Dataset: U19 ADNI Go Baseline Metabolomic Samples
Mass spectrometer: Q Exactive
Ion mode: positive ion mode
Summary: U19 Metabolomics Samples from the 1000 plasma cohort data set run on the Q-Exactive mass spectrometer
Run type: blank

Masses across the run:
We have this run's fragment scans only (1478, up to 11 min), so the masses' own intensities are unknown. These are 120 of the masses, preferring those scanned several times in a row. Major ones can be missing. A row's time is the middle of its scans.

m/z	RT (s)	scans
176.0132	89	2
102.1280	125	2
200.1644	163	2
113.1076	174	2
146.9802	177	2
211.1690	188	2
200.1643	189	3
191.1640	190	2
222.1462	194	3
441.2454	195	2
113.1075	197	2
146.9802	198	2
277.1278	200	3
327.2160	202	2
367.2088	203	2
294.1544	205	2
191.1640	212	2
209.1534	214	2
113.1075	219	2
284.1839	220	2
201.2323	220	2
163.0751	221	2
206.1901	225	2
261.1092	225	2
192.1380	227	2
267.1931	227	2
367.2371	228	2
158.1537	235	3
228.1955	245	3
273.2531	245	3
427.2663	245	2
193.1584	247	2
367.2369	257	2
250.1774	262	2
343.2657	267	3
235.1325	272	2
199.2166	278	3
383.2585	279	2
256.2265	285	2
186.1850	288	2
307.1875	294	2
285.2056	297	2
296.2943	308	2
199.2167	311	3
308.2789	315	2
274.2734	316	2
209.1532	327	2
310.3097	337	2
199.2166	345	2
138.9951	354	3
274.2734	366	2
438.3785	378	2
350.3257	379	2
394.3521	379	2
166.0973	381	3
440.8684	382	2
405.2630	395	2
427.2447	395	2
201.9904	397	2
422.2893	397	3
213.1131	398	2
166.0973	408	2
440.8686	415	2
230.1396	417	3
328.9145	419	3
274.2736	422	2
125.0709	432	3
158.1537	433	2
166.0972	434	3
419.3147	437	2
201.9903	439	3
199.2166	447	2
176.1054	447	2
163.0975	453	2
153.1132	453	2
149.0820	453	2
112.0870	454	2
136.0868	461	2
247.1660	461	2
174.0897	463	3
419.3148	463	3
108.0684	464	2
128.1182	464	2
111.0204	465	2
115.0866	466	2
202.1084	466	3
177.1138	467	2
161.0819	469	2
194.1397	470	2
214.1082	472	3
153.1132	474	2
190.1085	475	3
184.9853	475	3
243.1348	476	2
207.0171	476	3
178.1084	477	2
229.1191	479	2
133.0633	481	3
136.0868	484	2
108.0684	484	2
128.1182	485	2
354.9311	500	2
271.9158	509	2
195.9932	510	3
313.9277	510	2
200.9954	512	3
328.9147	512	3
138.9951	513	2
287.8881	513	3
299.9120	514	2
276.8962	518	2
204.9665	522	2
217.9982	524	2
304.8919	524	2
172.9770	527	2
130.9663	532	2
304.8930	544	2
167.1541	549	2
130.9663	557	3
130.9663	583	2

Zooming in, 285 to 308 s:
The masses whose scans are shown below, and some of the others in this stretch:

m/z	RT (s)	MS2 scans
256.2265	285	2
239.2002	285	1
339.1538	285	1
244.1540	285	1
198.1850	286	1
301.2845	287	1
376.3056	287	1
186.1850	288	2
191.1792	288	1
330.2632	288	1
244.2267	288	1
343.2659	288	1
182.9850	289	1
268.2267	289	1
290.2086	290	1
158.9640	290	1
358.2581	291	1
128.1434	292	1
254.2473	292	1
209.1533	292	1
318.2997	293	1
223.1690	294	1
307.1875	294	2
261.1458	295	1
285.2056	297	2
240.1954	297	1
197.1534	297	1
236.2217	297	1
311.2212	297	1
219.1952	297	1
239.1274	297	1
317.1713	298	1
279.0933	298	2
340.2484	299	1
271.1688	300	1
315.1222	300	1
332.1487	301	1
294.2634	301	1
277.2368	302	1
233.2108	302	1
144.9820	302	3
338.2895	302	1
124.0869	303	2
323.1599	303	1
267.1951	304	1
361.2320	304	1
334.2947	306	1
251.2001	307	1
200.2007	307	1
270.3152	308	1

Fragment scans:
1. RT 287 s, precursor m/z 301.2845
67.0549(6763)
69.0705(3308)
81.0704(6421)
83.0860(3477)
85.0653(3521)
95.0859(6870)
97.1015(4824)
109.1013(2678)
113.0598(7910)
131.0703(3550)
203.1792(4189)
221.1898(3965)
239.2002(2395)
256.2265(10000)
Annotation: Precursor loses C2H7N to 256.2265. Small ions: 97.1015 C7H13+, 95.0859 C7H11+, 85.0653 C5H9O+, 81.0704 C6H9+, 67.0549 C5H7+.

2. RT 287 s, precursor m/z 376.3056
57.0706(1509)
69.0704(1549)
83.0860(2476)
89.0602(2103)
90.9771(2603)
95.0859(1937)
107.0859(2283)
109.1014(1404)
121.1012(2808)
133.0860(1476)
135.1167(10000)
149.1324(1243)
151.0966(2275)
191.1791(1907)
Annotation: Peaks explained: 135.1167 C10H15+, 121.1012 C9H13+, 107.0859 C8H11+, 83.0860 C6H11+. C20H42NO5+; most likely C20H38O5 as [M+NH4]+. No structure assigned. (p = 0.86)

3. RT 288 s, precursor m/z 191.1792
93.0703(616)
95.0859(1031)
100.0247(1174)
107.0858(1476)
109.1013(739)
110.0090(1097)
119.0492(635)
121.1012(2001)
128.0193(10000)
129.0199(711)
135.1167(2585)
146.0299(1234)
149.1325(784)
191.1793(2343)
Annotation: Precursor loses C4H8 to 135.1167. Assigned product ions: 149.1325 C11H17+, 135.1167 C10H15+, 121.1012 C9H13+, 109.1013 C8H13+, 107.0858 C8H11+, 95.0859 C7H11+. Best ion formula, uncertain: C14H23+. Much of the strong signal is not assigned to this ion.

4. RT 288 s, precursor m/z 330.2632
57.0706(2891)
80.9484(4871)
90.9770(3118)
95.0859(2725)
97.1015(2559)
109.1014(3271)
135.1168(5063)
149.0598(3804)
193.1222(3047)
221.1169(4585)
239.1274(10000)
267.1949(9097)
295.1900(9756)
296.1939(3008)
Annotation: Assigned ions: 267.1949 C16H27O3+, 135.1168 C10H15+. Ion formula C18H36NO4+; adduct and structure open. (p = 0.93)

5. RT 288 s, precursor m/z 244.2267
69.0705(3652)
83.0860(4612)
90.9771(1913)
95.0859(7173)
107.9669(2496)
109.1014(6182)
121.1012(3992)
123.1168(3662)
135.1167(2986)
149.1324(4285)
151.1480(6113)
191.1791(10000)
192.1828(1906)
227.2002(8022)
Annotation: Fragments: 227.2002 C14H27O2+, 191.1791 C14H23+, 95.0859 C7H11+. Ion formula C14H30NO2+; adduct and structure open. (p = 1.00)

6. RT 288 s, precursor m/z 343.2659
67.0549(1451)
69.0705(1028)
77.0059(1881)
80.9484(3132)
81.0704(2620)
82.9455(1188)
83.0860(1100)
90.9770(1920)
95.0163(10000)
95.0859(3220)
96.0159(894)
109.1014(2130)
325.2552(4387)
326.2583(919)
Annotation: Best ion formula, uncertain: C20H39O2S+. (p = 0.62).
Possible structures for C20H38O2S [M+H]+ (probability):
CCCCCC=CCC=CCCCCCCCCS(=O)CCO (in silico) 0.16
none of these 0.84

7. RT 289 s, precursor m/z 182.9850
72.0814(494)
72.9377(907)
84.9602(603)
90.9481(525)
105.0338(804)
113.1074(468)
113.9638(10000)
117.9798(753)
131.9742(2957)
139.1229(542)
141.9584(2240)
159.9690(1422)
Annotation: Likely inorganic or metal-containing ion. (p = 0.80)

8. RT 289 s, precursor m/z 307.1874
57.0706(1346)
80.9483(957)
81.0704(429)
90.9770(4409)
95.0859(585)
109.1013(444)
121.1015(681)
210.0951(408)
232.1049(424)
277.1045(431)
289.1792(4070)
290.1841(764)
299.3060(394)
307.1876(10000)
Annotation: Peaks explained: 121.1015 C9H13+, 57.0706 C4H9+. Best ion formula, uncertain: C16H28NaO4+.

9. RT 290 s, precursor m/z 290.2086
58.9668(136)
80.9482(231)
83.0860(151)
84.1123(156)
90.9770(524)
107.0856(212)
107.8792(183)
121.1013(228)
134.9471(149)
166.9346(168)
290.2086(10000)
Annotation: Ion formula C16H29NNaO2+; adduct and structure open. This ion alone may not settle the call.

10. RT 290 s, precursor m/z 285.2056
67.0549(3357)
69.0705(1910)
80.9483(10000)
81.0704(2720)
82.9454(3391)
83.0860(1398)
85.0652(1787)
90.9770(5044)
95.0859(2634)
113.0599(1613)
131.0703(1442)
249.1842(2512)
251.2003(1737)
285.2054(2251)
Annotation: Precursor loses 2 H2O to 249.1842. Ion formula C16H29O4+; adduct and structure open. (p = 0.93)

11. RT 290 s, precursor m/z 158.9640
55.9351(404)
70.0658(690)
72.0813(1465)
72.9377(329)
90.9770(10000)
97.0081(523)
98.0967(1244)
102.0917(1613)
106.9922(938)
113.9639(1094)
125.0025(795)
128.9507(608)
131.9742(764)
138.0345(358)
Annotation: Likely salt cluster ion. A better scan would help confirm this. (p = 0.78)

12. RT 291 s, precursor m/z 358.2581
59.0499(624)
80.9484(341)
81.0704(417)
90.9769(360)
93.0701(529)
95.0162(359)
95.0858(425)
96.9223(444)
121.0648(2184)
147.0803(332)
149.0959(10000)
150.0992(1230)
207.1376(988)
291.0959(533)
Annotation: Tentative formulas, best first: C19H36NO5+ 0.67. Assuming C19H36NO5+: assigned ions: 149.0959 C10H13O+, 121.0648 C8H9O+, 93.0701 C7H9+, 59.0499 C3H7O+.

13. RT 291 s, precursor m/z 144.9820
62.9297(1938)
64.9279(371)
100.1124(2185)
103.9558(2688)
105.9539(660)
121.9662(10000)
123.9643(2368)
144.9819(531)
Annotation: Likely inorganic or metal-containing ion. (p = 0.80)

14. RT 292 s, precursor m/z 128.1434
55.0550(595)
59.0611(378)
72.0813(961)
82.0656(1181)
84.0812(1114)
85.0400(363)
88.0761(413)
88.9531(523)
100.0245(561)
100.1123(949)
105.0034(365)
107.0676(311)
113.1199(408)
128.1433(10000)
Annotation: Precursor loses C2H4 to 100.1123, C4H8 to 72.0813. Fragment formulas: 100.1123 C6H14N+, 84.0812 C5H10N+, 72.0813 C4H10N+. Best ion formula, uncertain: C8H18N+.

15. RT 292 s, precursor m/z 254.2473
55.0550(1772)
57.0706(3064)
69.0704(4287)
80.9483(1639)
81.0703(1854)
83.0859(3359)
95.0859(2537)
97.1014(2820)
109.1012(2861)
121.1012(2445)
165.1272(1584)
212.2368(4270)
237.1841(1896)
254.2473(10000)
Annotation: Precursor loses C2H2O to 212.2368. Peaks explained: 212.2368 C14H30N+, 109.1012 C8H13+, 97.1014 C7H13+, 83.0859 C6H11+, 69.0704 C5H9+, 57.0706 C4H9+. Best ion formula, uncertain: C16H32NO+. (p = 0.68)

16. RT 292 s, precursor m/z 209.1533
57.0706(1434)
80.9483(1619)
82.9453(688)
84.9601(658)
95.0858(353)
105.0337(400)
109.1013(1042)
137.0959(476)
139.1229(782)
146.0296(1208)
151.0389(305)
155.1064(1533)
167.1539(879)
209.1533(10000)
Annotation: Fragments: 155.1064 C9H15O2+, 109.1013 C8H13+, 57.0706 C4H9+. Ion formula C13H21O2+; adduct and structure open. (p = 0.94)

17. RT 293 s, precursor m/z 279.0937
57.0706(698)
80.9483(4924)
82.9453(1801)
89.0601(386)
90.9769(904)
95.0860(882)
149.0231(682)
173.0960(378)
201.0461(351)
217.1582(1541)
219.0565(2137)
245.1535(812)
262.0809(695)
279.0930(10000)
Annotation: Ion formula C18H16OP+; adduct and structure open. A better scan would help confirm this.

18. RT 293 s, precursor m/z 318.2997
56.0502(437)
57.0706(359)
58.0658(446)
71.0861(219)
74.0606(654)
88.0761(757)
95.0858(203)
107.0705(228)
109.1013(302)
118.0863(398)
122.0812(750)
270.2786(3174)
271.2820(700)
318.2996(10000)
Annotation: Assigned product ions: 270.2786 C17H36NO+, 122.0812 C4H12NO3+, 88.0761 C4H10NO+. [M+H]+ of C18H39NO3; a weak lead is N,N-bis(2-hydroxyethyl)tetradecan-1-amine oxide, CCCCCCCCCCCCCC[N+]([O-])(CCO)CCO or something close to it. (p = 0.68) Class: Organonitrogen compounds.

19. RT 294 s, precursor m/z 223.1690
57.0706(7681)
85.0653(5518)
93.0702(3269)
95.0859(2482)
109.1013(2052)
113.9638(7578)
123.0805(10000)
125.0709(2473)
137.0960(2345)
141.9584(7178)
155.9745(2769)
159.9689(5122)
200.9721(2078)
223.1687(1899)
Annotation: Assigned product ions: 123.0805 C8H11O+, 85.0653 C5H9O+, 57.0706 C4H9+. Best ion formula, uncertain: C14H23O2+. (p = 0.75)

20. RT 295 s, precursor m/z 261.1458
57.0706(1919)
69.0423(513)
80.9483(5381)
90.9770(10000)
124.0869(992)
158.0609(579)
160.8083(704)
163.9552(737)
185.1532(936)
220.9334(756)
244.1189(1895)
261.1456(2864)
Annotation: Ion formula C14H22NaO3+; adduct and structure open. This ion alone may not settle the call. Much of the strong signal is not assigned to this ion.

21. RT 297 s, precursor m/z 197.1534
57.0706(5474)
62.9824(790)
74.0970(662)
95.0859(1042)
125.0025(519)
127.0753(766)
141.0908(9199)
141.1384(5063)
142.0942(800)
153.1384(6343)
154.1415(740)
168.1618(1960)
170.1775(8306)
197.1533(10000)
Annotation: Precursor loses C4H8 to 141.0908. Fragment formulas: 141.0908 C8H13O2+, 95.0859 C7H11+, 57.0706 C4H9+. Ion formula C12H21O2+; adduct and structure open.

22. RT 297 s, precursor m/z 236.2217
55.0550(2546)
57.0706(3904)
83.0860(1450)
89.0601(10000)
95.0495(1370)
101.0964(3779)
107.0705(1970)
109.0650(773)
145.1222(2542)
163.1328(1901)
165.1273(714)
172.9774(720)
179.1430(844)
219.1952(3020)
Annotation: Precursor loses NH3 to 219.1952. Fragments: 219.1952 C12H27O3+, 101.0964 C6H13O+, 57.0706 C4H9+. Likely 1-[2-(2-butoxyethoxy)ethoxy]butane, CCCCOCCOCCOCCCC (C12H26O3, [M+NH4]+). (p = 0.74).
Possible structures for C12H26O3 [M+NH4]+ (probability):
1-[2-(2-butoxyethoxy)ethoxy]butane, CCCCOCCOCCOCCCC 0.74
none of these 0.26

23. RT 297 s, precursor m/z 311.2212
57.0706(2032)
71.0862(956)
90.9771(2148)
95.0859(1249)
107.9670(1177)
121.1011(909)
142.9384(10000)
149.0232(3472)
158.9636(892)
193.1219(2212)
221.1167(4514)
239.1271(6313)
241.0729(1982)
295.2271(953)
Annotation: Assigned product ions: 193.1219 C12H17O2+, 121.1011 C9H13+, 95.0859 C7H11+, 71.0862 C5H11+, 57.0706 C4H9+. Best ion formula, uncertain: C18H31O4+.

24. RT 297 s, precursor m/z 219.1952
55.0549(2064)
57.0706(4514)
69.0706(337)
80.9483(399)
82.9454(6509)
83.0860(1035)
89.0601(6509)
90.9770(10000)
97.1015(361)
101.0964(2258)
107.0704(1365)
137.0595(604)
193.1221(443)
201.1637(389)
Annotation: Comes out with scan 22, and the two masses fit one molecule, C12H26O3, as [M+NH4]+ there and [M+H]+ here. So this ion is probably C12H27O3+.

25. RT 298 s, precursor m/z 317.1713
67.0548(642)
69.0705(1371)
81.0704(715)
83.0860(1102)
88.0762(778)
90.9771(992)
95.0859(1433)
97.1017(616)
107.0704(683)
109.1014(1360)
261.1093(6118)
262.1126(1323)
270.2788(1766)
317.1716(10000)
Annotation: Precursor loses C4H8 to 261.1093. Fragment formulas: 261.1093 C13H18NaO4+, 109.1014 C8H13+, 95.0859 C7H11+, 83.0860 C6H11+, 81.0704 C6H9+, 69.0705 C5H9+. Best ion formula, uncertain: C17H26NaO4+. (p = 0.87)

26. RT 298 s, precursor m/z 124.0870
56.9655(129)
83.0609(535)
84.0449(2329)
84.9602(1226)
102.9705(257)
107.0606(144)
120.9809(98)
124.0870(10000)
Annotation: Assigned ions: 107.0606 C6H7N2+, 83.0609 C4H7N2+. Best ion formula, uncertain: C6H10N3+.

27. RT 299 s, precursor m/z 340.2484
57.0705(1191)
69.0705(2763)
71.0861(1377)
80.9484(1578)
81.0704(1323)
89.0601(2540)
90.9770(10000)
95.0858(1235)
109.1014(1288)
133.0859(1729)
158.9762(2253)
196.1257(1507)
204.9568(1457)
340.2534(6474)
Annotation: Small ions: 133.0859 C6H13O3+, 89.0601 C4H9O2+, 81.0704 C6H9+, 71.0861 C5H11+, 69.0705 C5H9+. Commonly read as 133.0859 (polyethylene glycol unit), 89.0601 (polyethylene glycol unit), though other structures fit.

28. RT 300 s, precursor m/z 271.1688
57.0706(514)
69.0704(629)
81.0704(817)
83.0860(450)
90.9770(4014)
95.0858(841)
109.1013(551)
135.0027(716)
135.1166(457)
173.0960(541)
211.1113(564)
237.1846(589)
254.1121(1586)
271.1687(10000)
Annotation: Best ion formula, uncertain: C18H23O2+. A better scan would help confirm this.

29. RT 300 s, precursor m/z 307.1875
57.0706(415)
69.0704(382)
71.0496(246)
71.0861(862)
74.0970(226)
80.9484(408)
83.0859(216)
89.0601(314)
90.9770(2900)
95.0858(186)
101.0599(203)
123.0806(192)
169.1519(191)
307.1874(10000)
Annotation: Best ion formula, uncertain: C16H28NaO4+. This ion alone may not settle the call.

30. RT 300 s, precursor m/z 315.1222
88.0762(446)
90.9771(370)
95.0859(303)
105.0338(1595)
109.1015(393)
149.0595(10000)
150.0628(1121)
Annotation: Likely Diethylene glycol dibenzoate, O=C(OCCOCCOC(=O)c1ccccc1)c1ccccc1 (C18H18O5, [M+H]+). (p = 0.82).
Possible structures for C18H18O5 [M+H]+ (probability):
Diethylene glycol dibenzoate, O=C(OCCOCCOC(=O)c1ccccc1)c1ccccc1 0.82
none of these 0.18

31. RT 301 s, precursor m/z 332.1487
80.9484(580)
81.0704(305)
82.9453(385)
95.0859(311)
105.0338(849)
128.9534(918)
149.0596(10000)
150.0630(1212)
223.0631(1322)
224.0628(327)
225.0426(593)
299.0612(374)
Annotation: Appears at about the same time as scan 30, and the two masses fit one molecule, C18H18O5, as [M+H]+ there and [M+NH4]+ here. That would make the ion C18H22NO5+.

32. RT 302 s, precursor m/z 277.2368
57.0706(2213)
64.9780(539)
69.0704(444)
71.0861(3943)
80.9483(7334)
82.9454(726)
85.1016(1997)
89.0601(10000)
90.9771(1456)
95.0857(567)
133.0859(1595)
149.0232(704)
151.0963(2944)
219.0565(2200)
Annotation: Peaks explained: 151.0963 C6H15O4+, 71.0861 C5H11+. Tentatively 2-[2-(2-nonoxyethoxy)ethoxy]ethanol, CCCCCCCCCOCCOCCOCCO (C15H32O4, [M+H]+). (p = 0.69).
Possible structures for C15H32O4 [M+H]+ (probability):
2-[2-(2-nonoxyethoxy)ethoxy]ethanol, CCCCCCCCCOCCOCCOCCO 0.69
none of these 0.31

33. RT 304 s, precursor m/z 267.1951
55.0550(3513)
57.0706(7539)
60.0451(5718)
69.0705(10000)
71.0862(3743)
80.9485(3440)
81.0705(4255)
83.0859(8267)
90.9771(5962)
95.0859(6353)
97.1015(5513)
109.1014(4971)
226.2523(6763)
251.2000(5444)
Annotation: Assigned ions: 95.0859 C7H11+, 83.0859 C6H11+, 69.0705 C5H9+, 57.0706 C4H9+. Ion formula C16H27O3+; adduct and structure open. (p = 0.99)

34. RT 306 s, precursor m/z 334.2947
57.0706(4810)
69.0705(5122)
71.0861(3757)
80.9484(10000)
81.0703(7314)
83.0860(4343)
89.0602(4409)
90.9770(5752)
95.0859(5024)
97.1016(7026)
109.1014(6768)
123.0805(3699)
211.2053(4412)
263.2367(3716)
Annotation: Assigned product ions: 109.1014 C8H13+, 97.1016 C7H13+, 81.0703 C6H9+. C18H40NO4+; most likely C18H36O4 as [M+NH4]+. No structure assigned. (p = 0.79).
Possible structures for C18H36O4 [M+NH4]+ (probability):
6,7-dihydroxyoctadecanoic acid, CCCCCCCCCCCC(O)C(O)CCCCC(=O)O 0.10
8,9-dihydroxyoctadecanoic acid, CCCCCCCCCC(O)C(O)CCCCCCC(=O)O 0.04
5,6-dihydroxy stearic acid, CCCCCCCCCCCCC(O)C(O)CCCC(=O)O 0.04
7,8-dihydroxy stearic acid, CCCCCCCCCCC(O)C(O)CCCCCC(=O)O 0.03
none of these 0.79

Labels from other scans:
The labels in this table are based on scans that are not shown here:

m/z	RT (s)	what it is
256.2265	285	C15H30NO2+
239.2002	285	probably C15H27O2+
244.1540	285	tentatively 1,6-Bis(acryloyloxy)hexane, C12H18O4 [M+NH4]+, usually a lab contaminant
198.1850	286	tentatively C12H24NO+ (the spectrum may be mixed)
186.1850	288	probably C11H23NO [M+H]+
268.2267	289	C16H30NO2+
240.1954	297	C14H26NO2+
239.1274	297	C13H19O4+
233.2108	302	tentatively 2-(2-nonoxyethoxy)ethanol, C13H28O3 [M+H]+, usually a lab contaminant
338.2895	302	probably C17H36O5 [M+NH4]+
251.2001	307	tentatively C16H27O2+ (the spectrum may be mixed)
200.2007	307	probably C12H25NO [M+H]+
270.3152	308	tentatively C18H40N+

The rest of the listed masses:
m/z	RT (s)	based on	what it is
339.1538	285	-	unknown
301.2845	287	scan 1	unknown
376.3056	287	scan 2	probably C20H38O5 [M+NH4]+
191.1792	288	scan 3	tentatively C14H23+ (the spectrum may be mixed)
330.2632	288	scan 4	C18H36NO4+
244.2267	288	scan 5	C14H30NO2+
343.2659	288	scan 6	tentatively C20H39O2S+
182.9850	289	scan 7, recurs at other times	probably an inorganic or metal-containing ion (perhaps background, or a peak's tail)
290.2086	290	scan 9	probably C16H29NNaO2+
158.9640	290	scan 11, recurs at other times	probably a salt cluster ion (perhaps background, or a peak's tail)
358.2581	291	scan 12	unknown
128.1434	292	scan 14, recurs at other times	tentatively C8H18N+ (perhaps background, or a peak's tail)
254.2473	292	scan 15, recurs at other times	tentatively C16H32NO+ (perhaps background, or a peak's tail)
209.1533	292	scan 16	C13H21O2+
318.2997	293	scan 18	tentatively N,N-bis(2-hydroxyethyl)tetradecan-1-amine oxide or an isomer, C18H39NO3 [M+H]+, usually a lab contaminant
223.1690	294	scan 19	tentatively C14H23O2+
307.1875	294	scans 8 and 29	tentatively C16H28NaO4+
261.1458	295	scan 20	probably C14H22NaO3+ (the spectrum may be mixed)
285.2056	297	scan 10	C16H29O4+
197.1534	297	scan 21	probably C12H21O2+
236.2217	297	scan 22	likely 1-[2-(2-butoxyethoxy)ethoxy]butane, C12H26O3 [M+NH4]+, usually a lab contaminant
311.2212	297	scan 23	tentatively C18H31O4+
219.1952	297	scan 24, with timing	probably [M+H]+ of the molecule that gives 236.2217 (likely 1-[2-(2-butoxyethoxy)ethoxy]butane), usually a lab contaminant
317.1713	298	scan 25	tentatively C17H26NaO4+
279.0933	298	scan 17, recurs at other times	probably C18H16OP+ (perhaps background, or a peak's tail)
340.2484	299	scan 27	unknown
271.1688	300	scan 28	tentatively C18H23O2+
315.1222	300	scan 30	likely Diethylene glycol dibenzoate, C18H18O5 [M+H]+, usually a lab contaminant
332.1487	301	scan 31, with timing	probably [M+NH4]+ of the molecule that gives 315.1222 (likely Diethylene glycol dibenzoate), usually a lab contaminant
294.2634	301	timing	probably [M+NH4]+ of the molecule that gives 277.2368 (tentatively 2-[2-(2-nonoxyethoxy)ethoxy]ethanol), usually a lab contaminant
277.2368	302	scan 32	tentatively 2-[2-(2-nonoxyethoxy)ethoxy]ethanol, C15H32O4 [M+H]+, usually a lab contaminant
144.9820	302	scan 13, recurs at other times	probably an inorganic or metal-containing ion (perhaps background, or a peak's tail)
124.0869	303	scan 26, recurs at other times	tentatively C6H10N3+ (perhaps background, or a peak's tail)
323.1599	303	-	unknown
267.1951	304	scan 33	C16H27O3+
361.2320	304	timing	probably [M+2Na-H]+ of the molecule that gives 334.2947 (C18H36O4)
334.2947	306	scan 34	probably C18H36O4 [M+NH4]+

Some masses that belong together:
- At 297 s, 2 masses probably come from one molecule, likely 1-[2-(2-butoxyethoxy)ethoxy]butane (C12H26O3), usually a lab contaminant: 236.2217 [M+NH4]+ and 219.1952 [M+H]+.
- At 300 s, 2 masses probably come from one molecule, likely Diethylene glycol dibenzoate (C18H18O5), usually a lab contaminant: 315.1222 [M+H]+ and 332.1487 [M+NH4]+.
- At 302 s, 2 masses probably come from one molecule, tentatively 2-[2-(2-nonoxyethoxy)ethoxy]ethanol (C15H32O4), usually a lab contaminant: 277.2368 [M+H]+ and 294.2634 [M+NH4]+.
- At 306 s, 2 masses probably come from one molecule, C18H36O4: 334.2947 [M+NH4]+ and 361.2320 [M+2Na-H]+.